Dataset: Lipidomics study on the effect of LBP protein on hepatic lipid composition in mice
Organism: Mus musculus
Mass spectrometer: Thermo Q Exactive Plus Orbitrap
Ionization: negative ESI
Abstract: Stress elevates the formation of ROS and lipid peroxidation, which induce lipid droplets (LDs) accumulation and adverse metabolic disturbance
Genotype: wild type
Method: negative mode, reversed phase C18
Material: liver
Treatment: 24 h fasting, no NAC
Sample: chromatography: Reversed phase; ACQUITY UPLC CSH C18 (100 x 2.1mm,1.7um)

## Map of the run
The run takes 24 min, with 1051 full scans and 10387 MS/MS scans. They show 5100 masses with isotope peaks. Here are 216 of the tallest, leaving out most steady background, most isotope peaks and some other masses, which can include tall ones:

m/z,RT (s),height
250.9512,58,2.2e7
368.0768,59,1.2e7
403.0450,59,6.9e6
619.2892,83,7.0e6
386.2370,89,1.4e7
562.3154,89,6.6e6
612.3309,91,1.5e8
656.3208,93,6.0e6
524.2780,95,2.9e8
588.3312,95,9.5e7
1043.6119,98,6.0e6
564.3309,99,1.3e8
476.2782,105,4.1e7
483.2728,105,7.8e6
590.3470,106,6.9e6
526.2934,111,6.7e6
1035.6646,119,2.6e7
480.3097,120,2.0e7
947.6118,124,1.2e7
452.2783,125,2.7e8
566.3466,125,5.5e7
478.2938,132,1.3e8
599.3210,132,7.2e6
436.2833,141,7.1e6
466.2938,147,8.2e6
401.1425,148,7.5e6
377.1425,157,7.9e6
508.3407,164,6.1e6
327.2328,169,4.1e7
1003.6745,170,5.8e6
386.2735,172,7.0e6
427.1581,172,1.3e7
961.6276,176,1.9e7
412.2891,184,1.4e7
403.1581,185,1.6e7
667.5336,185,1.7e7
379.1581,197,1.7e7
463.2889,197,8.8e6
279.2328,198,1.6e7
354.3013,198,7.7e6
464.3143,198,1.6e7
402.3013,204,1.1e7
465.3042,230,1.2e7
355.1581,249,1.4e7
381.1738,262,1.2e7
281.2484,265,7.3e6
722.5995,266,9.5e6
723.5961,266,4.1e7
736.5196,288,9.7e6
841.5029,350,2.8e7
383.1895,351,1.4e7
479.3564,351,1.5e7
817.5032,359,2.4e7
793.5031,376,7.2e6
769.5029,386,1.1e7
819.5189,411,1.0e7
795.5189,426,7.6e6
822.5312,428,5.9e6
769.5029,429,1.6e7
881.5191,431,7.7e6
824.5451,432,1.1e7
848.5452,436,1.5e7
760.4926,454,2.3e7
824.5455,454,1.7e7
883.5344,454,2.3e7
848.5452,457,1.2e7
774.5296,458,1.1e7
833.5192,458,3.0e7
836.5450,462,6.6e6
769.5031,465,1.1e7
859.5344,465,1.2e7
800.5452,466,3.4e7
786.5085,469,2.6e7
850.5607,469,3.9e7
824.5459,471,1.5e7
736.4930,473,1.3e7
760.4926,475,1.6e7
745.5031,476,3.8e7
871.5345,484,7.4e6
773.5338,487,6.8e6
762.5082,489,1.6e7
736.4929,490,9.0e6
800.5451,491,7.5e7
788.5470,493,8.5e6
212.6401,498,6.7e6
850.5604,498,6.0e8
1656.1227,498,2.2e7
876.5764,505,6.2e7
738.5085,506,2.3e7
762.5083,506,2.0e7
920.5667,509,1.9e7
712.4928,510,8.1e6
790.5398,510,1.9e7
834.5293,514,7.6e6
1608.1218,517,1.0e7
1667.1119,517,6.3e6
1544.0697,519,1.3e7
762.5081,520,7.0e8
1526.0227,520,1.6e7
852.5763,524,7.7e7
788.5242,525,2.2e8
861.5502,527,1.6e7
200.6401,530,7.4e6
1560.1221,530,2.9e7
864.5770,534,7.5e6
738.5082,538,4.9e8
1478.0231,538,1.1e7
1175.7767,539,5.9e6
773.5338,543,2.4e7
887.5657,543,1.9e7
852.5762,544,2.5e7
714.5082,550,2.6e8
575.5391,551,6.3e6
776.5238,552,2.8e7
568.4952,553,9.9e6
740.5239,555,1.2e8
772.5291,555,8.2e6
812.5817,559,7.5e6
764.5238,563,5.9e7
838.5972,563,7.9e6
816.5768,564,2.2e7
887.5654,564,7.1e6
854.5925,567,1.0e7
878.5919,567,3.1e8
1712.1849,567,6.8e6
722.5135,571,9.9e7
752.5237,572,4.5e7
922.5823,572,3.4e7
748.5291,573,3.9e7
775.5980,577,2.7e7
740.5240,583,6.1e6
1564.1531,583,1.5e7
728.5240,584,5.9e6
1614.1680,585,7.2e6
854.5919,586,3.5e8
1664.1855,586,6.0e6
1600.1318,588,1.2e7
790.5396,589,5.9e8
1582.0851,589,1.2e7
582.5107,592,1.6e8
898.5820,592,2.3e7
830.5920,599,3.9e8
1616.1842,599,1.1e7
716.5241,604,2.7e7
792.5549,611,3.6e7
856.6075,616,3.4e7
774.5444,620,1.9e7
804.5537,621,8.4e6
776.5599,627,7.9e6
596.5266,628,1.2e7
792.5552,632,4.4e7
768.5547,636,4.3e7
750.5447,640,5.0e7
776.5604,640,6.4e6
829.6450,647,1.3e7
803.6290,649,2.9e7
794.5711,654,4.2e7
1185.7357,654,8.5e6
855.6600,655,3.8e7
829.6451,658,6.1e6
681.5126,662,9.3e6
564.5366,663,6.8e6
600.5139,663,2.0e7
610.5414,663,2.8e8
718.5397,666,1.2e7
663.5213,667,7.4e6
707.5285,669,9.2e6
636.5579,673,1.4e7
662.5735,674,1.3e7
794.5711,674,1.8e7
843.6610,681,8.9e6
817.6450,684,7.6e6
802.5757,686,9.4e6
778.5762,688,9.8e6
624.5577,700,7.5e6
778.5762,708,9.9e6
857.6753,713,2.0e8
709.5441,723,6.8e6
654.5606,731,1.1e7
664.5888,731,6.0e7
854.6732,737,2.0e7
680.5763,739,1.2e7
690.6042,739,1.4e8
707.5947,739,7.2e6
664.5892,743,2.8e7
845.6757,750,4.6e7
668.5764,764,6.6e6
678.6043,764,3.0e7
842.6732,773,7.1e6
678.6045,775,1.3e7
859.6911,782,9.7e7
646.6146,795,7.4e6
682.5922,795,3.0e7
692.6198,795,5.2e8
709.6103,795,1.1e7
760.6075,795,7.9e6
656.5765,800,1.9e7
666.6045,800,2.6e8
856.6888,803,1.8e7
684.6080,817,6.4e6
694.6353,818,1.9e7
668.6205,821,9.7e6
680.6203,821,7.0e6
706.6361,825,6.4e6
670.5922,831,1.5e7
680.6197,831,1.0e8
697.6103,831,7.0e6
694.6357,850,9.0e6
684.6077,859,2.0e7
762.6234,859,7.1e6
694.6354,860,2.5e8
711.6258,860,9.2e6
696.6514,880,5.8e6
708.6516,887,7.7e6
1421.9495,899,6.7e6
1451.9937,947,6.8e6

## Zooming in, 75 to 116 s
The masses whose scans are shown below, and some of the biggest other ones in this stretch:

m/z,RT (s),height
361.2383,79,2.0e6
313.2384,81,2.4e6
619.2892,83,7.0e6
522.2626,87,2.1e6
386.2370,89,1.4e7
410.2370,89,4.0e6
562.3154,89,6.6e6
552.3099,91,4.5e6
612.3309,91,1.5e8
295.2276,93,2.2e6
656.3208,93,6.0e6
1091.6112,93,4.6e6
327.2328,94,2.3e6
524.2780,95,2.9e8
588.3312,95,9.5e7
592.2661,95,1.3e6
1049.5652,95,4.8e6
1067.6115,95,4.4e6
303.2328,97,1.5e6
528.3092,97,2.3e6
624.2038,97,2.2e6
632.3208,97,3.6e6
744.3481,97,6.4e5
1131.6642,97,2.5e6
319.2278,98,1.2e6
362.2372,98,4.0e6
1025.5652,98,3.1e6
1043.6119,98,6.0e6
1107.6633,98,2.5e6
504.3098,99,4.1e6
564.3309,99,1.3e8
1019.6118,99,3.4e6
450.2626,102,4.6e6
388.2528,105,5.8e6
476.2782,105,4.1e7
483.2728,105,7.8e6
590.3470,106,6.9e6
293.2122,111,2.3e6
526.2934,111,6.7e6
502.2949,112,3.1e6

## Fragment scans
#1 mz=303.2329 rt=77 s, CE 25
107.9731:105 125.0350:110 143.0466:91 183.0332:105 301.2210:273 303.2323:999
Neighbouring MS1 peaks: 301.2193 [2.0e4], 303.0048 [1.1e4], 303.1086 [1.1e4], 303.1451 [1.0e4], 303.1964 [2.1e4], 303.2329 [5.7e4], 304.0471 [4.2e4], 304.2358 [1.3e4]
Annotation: Tentative composition C20H31O2-.

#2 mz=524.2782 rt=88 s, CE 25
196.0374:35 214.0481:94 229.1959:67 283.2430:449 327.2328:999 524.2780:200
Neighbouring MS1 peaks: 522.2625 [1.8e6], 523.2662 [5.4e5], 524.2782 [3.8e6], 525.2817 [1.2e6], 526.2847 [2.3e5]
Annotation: [M-H]- of LPE 22:6, C27H44NO7P (rule-based lipid annotation). Double-bond position and branching are not determined.
Fragment ions: m/z 214.0481 C5H13NO6P-; m/z 229.1959 C17H25-; m/z 283.2430 C21H31-; m/z 327.2328 C22H31O2- (loss of C5H12NO5P); m/z 524.2780 precursor

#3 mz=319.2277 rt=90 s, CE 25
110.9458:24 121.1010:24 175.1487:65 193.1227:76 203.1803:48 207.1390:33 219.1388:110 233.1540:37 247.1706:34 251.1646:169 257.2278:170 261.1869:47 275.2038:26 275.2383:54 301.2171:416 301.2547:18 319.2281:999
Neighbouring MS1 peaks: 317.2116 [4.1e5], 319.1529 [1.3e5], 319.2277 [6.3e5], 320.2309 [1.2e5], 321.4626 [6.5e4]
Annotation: The ion is C20H31O3-. A better scan would help confirm this.
Fragment ions: m/z 175.1487 C13H19- (loss of C7H12O3); m/z 193.1227 C12H17O2- (loss of C8H14O); m/z 203.1803 C15H23- (loss of C5H8O3); m/z 207.1390 C13H19O2- (loss of C7H12O); m/z 219.1388 C14H19O2- (loss of C6H12O); m/z 233.1540 C15H21O2- (loss of C5H10O); m/z 247.1706 C16H23O2- (loss of C4H8O); m/z 251.1646 C15H23O3- (loss of C5H8); m/z 257.2278 C19H29- (loss of CH2O3); m/z 275.2383 C19H31O- (loss of CO2); m/z 301.2171 C20H29O2- (loss of H2O); m/z 319.2281 precursor

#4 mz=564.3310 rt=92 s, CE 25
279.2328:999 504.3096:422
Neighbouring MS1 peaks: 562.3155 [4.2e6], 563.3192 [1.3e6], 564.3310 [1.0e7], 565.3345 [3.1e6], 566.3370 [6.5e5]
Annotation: Ion C27H51NO9P-, likely [M+HCOO]- of C26H50NO7P; structure open. Class: Glycerophospholipids.
Fragment ions: m/z 279.2328 C18H31O2-; m/z 504.3096 C25H47NO7P- (loss of C2H4O2)

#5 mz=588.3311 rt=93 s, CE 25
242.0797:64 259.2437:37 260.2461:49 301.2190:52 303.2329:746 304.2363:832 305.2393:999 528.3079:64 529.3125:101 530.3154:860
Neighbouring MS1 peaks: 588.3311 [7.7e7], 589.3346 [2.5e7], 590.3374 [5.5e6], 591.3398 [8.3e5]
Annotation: [M+HCOO]- of LPC 20:4, C28H50NO7P (rule-based lipid annotation).
Fragment ions: m/z 242.0797 C7H17NO6P-; m/z 303.2329 C20H31O2-; m/z 528.3079 C27H47NO7P- (loss of C2H4O2)

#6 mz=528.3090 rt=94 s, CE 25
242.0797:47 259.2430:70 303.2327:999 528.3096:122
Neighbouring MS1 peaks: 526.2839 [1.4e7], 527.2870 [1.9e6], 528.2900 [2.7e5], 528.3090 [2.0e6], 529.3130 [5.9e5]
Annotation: Ion C27H47NO7P-, likely [M-H]- of C27H48NO7P; structure open. Class: Glycerophospholipids.
Fragment ions: m/z 242.0797 C7H17NO6P-; m/z 259.2430 C19H31-; m/z 303.2327 C20H31O2-; m/z 528.3096 precursor

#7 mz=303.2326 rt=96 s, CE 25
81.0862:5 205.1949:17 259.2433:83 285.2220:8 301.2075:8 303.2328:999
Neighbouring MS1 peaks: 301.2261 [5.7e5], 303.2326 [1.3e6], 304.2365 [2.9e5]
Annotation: Appears at about the same time as scan 5, whose fragments include this mass, so it may be a piece broken off in the ion source. From this scan alone: Tentatively the lipid FA 20:4 (C20H32O2, [M-H]-).
Fragment ions: m/z 259.2433 C19H31- (loss of CO2); m/z 285.2220 C20H29O- (loss of H2O); m/z 303.2328 precursor

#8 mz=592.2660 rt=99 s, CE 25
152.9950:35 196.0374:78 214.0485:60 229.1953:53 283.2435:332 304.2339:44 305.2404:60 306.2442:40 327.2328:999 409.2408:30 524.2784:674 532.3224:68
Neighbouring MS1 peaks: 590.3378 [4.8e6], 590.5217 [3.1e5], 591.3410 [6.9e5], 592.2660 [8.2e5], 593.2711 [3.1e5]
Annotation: Appears at about the same time as scan 2, and together they fit one molecule, C27H44NO7P, as [M-H]- there and [M-H+HCOONa]- here. Tentatively the lipid LPE 22:6 (C27H44NO7P, [M-H+HCOONa]-). This ion alone may not settle the call.
Fragment ions: m/z 229.1953 C17H25-; m/z 283.2435 C21H31-; m/z 327.2328 C22H31O2-; m/z 524.2784 C27H43NO7P- (loss of CHNaO2)

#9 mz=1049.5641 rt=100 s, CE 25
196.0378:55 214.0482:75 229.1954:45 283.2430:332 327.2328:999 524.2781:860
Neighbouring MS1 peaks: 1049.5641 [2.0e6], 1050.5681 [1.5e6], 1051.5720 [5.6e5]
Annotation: This mass peaks at the same time as that of scan 2, and together they fit one molecule, C27H44NO7P, as [M-H]- there and [2M-H]- here. The ion is then C54H87N2O14P2-.
Fragment ions: m/z 196.0378 C5H11NO5P-; m/z 214.0482 C5H13NO6P-; m/z 229.1954 C17H25-

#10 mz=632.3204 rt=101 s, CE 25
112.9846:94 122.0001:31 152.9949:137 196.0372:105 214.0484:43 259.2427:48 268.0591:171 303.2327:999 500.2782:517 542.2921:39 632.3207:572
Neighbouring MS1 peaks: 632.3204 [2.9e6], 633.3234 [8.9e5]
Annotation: Elutes with scan 4, and the two masses fit one molecule, C26H50NO7P, as [M+HCOO]- there and [M+HCOO+HCOONa]- here. That would make the ion C28H52NNaO11P-.
Fragment ions: m/z 112.9846 C2H2NaO4-; m/z 259.2427 C19H31-; m/z 303.2327 C20H31O2-; m/z 500.2782 C25H43NO7P-; m/z 632.3207 precursor

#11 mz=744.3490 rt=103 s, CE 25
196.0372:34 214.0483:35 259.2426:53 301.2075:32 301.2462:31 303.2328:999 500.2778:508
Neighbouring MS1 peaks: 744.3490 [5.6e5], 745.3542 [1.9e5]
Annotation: Best formula C40H46F3N7O4 as [M-H]-; not identified further.
Fragment ions: m/z 259.2426 C19H31-; m/z 303.2328 C20H31O2-

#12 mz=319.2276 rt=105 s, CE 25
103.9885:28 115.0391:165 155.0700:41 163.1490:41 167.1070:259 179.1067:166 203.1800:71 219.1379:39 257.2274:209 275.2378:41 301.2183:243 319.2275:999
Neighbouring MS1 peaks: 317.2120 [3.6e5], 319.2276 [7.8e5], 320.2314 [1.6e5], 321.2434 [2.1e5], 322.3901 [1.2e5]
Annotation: The ion is C20H31O3-. Class: Fatty Acyls.
Fragment ions: m/z 115.0391 C5H7O3-; m/z 163.1490 C12H19- (loss of C8H12O3); m/z 167.1070 C10H15O2- (loss of C10H16O); m/z 179.1067 C11H15O2- (loss of C9H16O); m/z 203.1800 C15H23- (loss of C5H8O3); m/z 219.1379 C14H19O2- (loss of C6H12O); m/z 257.2274 C19H29- (loss of CH2O3); m/z 275.2378 C19H31O- (loss of CO2); m/z 319.2275 precursor

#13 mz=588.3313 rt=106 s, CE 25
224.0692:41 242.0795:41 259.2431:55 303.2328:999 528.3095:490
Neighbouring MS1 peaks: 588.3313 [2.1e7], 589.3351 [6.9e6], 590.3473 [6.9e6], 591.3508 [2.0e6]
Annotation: Lipid: LPC 20:4 (C28H50NO7P, [M+HCOO]-).
Fragment ions: m/z 224.0692 C7H15NO5P-; m/z 242.0795 C7H17NO6P-; m/z 259.2431 C19H31-; m/z 303.2328 C20H31O2-; m/z 528.3095 C27H47NO7P- (loss of C2H4O2)

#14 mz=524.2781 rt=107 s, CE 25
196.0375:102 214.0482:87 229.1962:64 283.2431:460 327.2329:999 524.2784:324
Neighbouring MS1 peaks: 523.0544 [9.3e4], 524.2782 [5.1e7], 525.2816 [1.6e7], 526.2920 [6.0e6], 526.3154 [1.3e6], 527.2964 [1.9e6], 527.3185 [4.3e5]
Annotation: Lipid: LPE 22:6 (C27H44NO7P, [M-H]-). The chain is known only by its carbons and double bonds.
Fragment ions: m/z 196.0375 C5H11NO5P-; m/z 214.0482 C5H13NO6P-; m/z 229.1962 C17H25-; m/z 283.2431 C21H31-; m/z 327.2329 C22H31O2- (loss of C5H12NO5P); m/z 524.2784 precursor

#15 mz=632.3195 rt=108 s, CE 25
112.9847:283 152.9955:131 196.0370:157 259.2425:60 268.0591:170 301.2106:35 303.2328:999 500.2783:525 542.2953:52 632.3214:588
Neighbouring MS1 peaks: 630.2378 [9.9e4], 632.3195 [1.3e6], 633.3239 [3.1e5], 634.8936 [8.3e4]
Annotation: This mass peaks at the same time as that of scan 4, and the two masses fit one molecule, C26H50NO7P, as [M+HCOO]- there and [M+HCOO+HCOONa]- here. That would make the ion C28H52NNaO11P-.
Fragment ions: m/z 112.9847 C2H2NaO4-; m/z 259.2425 C19H31-; m/z 303.2328 C20H31O2-; m/z 500.2783 C25H43NO7P-; m/z 632.3214 precursor

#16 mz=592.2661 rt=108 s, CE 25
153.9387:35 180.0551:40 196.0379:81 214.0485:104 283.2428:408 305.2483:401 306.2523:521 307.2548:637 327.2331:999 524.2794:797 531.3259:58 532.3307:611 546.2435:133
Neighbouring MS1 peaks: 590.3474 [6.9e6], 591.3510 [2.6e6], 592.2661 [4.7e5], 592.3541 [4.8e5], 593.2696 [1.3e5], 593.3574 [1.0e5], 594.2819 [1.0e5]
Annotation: This mass peaks at the same time as that of scan 2, and together they fit one molecule, C27H44NO7P, as [M-H]- there and [M-H+HCOONa]- here. That would make the ion C28H44NNaO9P-.
Fragment ions: m/z 283.2428 C21H31-; m/z 305.2483 C20H33O2-; m/z 327.2331 C22H31O2-; m/z 524.2794 C27H43NO7P- (loss of CHNaO2)

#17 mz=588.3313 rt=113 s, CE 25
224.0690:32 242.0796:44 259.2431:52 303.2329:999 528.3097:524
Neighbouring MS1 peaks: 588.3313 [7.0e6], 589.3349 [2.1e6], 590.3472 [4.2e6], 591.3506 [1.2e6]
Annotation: lysophosphatidylcholine; LPC 20:4; C28H50NO7P; [M+HCOO]-. The chain is known only by its carbons and double bonds.
Fragment ions: m/z 242.0796 C7H17NO6P-; m/z 259.2431 C19H31-; m/z 303.2329 C20H31O2-; m/z 528.3097 C27H47NO7P- (loss of C2H4O2)

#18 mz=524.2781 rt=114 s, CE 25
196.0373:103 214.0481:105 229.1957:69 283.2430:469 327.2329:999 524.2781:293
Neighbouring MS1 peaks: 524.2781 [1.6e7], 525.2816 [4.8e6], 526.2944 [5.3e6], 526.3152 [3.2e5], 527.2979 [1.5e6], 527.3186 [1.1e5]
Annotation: LPE 22:6, C27H44NO7P, [M-H]-; lysophosphatidylethanolamine by its class-specific fragments.
Fragment ions: m/z 196.0373 C5H11NO5P-; m/z 214.0481 C5H13NO6P-; m/z 229.1957 C17H25-; m/z 283.2430 C21H31-; m/z 327.2329 C22H31O2- (loss of C5H12NO5P); m/z 524.2781 precursor

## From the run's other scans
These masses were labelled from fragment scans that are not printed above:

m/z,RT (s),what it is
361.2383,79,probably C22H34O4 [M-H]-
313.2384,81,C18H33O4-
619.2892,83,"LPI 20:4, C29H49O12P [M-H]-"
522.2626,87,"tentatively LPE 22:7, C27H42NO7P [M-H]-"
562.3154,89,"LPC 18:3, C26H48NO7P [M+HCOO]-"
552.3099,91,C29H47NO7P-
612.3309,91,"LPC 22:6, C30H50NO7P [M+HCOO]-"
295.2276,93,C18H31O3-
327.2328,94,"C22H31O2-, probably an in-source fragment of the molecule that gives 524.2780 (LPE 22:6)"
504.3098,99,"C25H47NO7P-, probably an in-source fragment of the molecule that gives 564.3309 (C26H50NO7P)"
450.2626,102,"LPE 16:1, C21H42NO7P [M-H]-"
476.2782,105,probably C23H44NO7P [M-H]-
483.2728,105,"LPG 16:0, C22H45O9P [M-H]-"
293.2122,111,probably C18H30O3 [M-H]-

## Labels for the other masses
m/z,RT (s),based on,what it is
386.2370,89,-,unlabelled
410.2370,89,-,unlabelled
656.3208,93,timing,probably [M+HCOO+HCOONa]- of the molecule that gives 588.3312 (LPC 20:4)
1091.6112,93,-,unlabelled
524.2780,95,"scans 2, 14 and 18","LPE 22:6, C27H44NO7P [M-H]-"
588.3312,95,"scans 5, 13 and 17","LPC 20:4, C28H50NO7P [M+HCOO]-"
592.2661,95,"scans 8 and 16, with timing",probably [M-H+HCOONa]- of the molecule that gives 524.2780 (LPE 22:6)
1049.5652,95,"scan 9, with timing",probably [2M-H]- of the molecule that gives 524.2780 (LPE 22:6)
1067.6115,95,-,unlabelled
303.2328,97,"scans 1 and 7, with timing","tentatively FA 20:4, C20H32O2 [M-H]-, though it may just be an in-source fragment of the molecule that gives 588.3312 (LPC 20:4)"
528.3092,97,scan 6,probably C27H48NO7P [M-H]-
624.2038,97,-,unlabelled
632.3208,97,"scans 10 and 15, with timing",probably [M+HCOO+HCOONa]- of the molecule that gives 564.3309 (C26H50NO7P)
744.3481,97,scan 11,probably C40H46F3N7O4 [M-H]-
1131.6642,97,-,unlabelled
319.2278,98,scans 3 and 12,probably C20H31O3-
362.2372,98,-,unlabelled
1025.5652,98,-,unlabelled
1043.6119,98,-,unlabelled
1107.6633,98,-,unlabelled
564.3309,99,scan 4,probably C26H50NO7P [M+HCOO]-
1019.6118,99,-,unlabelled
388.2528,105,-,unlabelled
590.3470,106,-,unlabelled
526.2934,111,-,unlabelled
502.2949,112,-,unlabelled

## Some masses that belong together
- At 95 s, 4 masses probably come from one molecule, LPE 22:6 (C27H44NO7P): 524.2780 [M-H]-, 592.2661 [M-H+HCOONa]-, 1049.5652 [2M-H]- and 327.2328 fragment.
- At 95 s, 2 masses probably come from one molecule, LPC 20:4 (C28H50NO7P): 588.3312 [M+HCOO]- and 656.3208 [M+HCOO+HCOONa]-.
- At 99 s, 3 masses probably come from one molecule, C26H50NO7P: 564.3309 [M+HCOO]-, 632.3208 [M+HCOO+HCOONa]- and 504.3098 fragment.